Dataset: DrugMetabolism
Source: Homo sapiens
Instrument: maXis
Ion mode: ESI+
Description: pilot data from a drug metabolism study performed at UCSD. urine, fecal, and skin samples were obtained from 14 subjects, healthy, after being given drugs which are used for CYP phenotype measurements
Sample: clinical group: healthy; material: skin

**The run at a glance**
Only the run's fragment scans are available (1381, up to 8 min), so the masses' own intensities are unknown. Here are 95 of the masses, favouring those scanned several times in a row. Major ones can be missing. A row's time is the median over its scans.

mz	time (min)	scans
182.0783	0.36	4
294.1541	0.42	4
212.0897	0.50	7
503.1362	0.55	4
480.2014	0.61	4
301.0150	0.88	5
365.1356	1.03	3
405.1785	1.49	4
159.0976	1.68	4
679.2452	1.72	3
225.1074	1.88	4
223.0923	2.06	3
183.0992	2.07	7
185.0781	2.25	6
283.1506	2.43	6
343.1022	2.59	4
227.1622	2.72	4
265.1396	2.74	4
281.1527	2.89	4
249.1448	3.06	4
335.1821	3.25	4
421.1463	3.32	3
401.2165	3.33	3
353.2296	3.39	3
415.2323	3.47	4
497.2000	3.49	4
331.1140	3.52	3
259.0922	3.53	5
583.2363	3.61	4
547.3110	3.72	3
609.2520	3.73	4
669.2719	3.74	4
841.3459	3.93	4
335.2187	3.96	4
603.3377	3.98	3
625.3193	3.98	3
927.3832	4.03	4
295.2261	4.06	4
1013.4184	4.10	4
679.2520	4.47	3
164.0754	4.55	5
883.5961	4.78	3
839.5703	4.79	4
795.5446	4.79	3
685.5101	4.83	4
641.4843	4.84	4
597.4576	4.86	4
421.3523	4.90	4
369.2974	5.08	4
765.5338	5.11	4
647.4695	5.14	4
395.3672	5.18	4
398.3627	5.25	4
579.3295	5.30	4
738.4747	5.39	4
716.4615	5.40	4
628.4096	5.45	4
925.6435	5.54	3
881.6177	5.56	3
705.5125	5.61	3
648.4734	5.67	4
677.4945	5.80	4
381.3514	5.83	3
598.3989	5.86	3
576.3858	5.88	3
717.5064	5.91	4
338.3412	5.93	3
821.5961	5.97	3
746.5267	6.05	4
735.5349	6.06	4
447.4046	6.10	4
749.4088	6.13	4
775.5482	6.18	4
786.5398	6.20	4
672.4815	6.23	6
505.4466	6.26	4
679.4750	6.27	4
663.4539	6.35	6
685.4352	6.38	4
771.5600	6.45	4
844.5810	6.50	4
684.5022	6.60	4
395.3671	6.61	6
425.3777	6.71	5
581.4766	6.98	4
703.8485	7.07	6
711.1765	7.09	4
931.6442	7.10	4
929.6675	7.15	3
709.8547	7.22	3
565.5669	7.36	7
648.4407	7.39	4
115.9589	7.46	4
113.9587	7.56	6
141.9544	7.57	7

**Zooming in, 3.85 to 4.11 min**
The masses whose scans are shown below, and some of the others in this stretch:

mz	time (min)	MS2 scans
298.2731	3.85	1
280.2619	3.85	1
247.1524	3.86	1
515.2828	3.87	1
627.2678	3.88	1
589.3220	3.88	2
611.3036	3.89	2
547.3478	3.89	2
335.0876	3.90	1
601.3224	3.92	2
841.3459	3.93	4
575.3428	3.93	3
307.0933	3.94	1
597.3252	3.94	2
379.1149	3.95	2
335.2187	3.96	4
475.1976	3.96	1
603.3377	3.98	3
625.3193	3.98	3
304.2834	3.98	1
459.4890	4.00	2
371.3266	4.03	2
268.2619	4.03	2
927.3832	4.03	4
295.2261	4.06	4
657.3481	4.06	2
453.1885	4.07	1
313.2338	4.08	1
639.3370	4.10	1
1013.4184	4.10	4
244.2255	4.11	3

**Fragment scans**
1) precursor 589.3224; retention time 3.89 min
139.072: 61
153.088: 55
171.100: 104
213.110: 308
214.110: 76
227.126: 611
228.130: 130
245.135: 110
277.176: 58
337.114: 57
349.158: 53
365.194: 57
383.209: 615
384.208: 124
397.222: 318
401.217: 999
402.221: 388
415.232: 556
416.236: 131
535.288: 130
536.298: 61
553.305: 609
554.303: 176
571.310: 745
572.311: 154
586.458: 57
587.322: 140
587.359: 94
Ion formula probably C29H49O12+.
Peaks: 171.100 C9H15O3+; 213.110 C11H17O4+; 227.126 C12H19O4+; 277.176 C17H25O3+; 337.114 C13H21O10+; 365.194 C20H29O6+; 397.222 C21H33O7+; 401.217 C20H33O8+; 415.232 C21H35O8+; 535.288 C29H43O9+ (3 H2O lost); 571.310 C29H47O11+ (H2O lost)

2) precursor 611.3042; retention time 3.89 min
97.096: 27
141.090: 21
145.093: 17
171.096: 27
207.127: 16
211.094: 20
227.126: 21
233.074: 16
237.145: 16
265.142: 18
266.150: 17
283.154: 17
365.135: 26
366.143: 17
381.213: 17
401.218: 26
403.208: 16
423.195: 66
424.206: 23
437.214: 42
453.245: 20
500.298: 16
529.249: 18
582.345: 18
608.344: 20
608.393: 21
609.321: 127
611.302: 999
Composition C29H48NaO12+; not identified further. This ion alone may not settle the call.

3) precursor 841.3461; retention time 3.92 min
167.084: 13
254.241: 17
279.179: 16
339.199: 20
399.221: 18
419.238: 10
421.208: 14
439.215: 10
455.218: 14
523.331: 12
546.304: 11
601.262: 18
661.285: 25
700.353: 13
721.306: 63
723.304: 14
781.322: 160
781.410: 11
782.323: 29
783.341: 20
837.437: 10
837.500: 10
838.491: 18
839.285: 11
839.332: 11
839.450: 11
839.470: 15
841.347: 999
Losses from the precursor: C2H4O2 to 781.322, C6H12O6 to 661.285. No formula scored well. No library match.

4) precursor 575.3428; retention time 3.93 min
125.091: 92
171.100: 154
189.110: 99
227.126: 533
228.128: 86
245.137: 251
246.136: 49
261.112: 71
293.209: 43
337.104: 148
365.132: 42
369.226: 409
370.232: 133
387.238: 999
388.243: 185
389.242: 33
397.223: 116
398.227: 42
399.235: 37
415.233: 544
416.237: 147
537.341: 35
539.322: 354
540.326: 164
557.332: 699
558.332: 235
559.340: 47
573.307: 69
Ion formula probably C29H51O11+.
Peaks: 171.100 C9H15O3+; 189.110 C9H17O4+; 227.126 C12H19O4+; 245.137 C12H21O5+; 261.112 C15H17O4+; 293.209 C18H29O3+; 369.226 C20H33O6+; 387.238 C20H35O7+; 397.223 C21H33O7+; 415.233 C21H35O8+; 539.322 C29H47O9+ (2 H2O lost); 557.332 C29H49O10+ (H2O lost)

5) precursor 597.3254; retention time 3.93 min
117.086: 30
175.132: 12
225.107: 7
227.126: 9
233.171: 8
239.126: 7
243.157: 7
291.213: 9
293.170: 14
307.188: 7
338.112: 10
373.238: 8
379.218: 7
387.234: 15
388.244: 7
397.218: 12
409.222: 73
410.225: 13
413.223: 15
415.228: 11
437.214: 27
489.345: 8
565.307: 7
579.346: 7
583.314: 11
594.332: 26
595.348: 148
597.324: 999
Composition C29H50NaO11+; not identified further. A better scan would help confirm this.

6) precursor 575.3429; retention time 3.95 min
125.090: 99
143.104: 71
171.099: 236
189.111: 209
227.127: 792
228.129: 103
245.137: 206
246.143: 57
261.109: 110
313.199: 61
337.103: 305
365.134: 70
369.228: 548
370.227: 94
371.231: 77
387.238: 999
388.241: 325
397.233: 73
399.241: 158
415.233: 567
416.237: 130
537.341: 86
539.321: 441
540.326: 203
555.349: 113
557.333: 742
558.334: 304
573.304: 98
Ion formula probably C29H51O11+.
Peaks: 189.111 C9H17O4+; 227.127 C12H19O4+; 245.137 C12H21O5+; 261.109 C15H17O4+; 313.199 C17H29O5+; 369.228 C20H33O6+; 387.238 C20H35O7+; 415.233 C21H35O8+; 539.321 C29H47O9+ (2 H2O lost); 557.333 C29H49O10+ (H2O lost)

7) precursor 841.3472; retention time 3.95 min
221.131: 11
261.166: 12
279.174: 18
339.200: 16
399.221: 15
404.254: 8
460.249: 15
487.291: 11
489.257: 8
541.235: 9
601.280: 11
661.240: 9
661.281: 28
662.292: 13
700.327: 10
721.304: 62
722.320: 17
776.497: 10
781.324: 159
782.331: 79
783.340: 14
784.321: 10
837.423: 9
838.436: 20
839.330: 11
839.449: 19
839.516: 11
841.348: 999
Losses from the precursor: C2H4O2 to 781.324, C6H12O6 to 661.281. No formula scored well. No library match.

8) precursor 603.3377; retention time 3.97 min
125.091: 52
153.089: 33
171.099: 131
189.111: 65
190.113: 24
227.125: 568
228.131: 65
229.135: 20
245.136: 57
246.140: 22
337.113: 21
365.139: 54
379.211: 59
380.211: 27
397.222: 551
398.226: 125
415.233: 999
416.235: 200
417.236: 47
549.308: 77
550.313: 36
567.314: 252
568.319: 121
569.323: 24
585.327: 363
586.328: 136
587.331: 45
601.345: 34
Ion formula probably C30H51O12+.
Peaks: 171.099 C9H15O3+; 189.111 C9H17O4+; 227.125 C12H19O4+; 245.136 C12H21O5+; 379.211 C21H31O6+; 397.222 C21H33O7+; 415.233 C21H35O8+; 549.308 C30H45O9+ (3 H2O lost); 567.314 C30H47O10+ (2 H2O lost); 585.327 C30H49O11+ (H2O lost)

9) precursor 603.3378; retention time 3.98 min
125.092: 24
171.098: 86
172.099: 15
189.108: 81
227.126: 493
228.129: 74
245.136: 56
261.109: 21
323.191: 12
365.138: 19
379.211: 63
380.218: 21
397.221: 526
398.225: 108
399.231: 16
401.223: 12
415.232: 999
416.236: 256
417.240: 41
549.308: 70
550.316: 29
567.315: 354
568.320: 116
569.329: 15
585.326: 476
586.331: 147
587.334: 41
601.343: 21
Ion formula probably C30H51O12+.
Peaks: 227.126 C12H19O4+; 245.136 C12H21O5+; 379.211 C21H31O6+; 397.221 C21H33O7+; 415.232 C21H35O8+; 549.308 C30H45O9+ (3 H2O lost); 567.315 C30H47O10+ (2 H2O lost); 585.326 C30H49O11+ (H2O lost)

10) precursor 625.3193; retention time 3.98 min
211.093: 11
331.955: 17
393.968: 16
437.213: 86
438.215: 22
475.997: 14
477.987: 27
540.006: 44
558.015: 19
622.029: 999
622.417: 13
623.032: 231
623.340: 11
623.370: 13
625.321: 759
Ion formula probably C30H50NaO12+. This ion alone may not settle the call. Some main peaks are unassigned, so the spectrum may be mixed.

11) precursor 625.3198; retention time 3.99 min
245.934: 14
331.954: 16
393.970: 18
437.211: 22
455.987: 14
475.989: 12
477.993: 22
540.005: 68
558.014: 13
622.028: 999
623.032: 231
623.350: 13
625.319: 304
Ion formula probably C30H50NaO12+. This ion alone may not settle the call. Some main peaks are unassigned, so the spectrum may be mixed.

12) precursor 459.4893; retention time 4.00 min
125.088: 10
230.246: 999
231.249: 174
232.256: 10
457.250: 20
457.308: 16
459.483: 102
Ion formula probably C28H63N2O2+. Confidence 0.71.
Peaks: 230.246 C14H32NO+; 459.483 precursor

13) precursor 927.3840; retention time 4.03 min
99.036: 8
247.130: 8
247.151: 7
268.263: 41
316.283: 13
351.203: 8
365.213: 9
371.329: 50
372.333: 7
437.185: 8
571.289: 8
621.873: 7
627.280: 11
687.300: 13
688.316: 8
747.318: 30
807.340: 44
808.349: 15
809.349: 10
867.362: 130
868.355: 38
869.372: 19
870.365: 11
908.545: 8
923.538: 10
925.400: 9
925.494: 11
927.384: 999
Losses from the precursor: C2H4O2 to 867.362, C6H12O6 to 747.318. No formula scored well. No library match.

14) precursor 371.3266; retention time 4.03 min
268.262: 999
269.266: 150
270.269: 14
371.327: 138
Ion formula probably C21H43N2O3+. Confidence 0.77.
Peaks: 268.262 C17H34NO+; 371.327 precursor

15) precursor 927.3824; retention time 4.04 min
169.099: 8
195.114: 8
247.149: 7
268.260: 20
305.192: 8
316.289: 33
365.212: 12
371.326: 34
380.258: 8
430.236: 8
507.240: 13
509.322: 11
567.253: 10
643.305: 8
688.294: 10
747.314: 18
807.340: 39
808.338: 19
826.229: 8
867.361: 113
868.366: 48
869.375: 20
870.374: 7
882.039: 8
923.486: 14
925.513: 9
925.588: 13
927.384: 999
Losses from the precursor: C2H4O2 to 867.361, C6H12O6 to 747.314. No formula scored well. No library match.

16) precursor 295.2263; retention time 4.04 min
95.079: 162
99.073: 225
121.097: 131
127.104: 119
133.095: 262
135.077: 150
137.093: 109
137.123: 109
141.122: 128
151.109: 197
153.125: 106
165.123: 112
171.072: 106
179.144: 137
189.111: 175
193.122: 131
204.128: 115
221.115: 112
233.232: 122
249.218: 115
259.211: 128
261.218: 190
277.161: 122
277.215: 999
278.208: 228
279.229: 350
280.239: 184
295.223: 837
Composition C18H31O3+; not identified further. Some main peaks are unassigned, so the spectrum may be mixed.

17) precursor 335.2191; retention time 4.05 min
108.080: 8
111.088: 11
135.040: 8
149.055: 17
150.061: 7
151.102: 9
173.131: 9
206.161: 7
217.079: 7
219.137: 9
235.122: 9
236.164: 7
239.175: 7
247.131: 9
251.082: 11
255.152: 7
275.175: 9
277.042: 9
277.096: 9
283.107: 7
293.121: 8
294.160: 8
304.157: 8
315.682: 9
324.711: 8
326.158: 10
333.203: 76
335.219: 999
Ion formula probably C18H32NaO4+. A better scan would help confirm this.

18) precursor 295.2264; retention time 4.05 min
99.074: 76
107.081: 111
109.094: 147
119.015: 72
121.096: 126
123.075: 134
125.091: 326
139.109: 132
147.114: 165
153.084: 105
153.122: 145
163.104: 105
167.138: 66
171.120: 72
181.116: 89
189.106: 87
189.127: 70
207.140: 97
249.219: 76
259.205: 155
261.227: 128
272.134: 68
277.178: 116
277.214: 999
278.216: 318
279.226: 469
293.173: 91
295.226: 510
Ion formula probably C18H31O3+. Some main peaks are unassigned, so the spectrum may be mixed.

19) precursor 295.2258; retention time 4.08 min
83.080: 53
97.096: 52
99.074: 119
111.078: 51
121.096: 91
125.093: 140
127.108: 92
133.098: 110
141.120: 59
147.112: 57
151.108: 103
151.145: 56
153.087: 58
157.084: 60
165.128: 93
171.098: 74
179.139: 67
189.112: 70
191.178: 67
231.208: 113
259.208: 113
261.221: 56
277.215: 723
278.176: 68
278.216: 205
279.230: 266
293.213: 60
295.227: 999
Composition C18H31O3+; not identified further.

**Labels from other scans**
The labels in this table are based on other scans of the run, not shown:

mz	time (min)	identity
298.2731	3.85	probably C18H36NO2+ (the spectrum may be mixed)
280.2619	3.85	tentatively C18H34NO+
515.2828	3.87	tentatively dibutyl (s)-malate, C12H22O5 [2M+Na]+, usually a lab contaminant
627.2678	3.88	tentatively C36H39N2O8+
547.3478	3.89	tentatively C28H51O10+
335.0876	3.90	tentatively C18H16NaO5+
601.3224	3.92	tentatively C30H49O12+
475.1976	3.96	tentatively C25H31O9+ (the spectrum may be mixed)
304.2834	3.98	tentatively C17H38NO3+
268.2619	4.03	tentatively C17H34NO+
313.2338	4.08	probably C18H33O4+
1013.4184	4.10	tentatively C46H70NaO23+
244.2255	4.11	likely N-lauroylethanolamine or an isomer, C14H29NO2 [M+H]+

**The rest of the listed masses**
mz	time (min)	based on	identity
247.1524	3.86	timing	probably [M+H]+ of the molecule that gives 515.2828 (tentatively dibutyl (s)-malate), usually a lab contaminant
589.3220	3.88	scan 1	tentatively C29H49O12+
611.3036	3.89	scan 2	probably C29H48NaO12+
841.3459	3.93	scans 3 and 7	unknown
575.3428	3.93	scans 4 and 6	tentatively C29H51O11+
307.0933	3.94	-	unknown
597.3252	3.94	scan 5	probably C29H50NaO11+
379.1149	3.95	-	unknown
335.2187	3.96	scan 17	tentatively C18H32NaO4+
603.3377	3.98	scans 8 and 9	tentatively C30H51O12+
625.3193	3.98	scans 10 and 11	tentatively C30H50NaO12+ (the spectrum may be mixed)
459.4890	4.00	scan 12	tentatively C28H63N2O2+
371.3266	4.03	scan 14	tentatively C21H43N2O3+
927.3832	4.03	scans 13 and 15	unknown
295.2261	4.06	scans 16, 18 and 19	probably C18H31O3+ (the spectrum may be mixed)
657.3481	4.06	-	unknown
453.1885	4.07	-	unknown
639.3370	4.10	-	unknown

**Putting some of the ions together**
- At 3.87 min, 2 masses probably come from one molecule, tentatively dibutyl (s)-malate (C12H22O5), usually a lab contaminant: 515.2828 [2M+Na]+ and 247.1524 [M+H]+.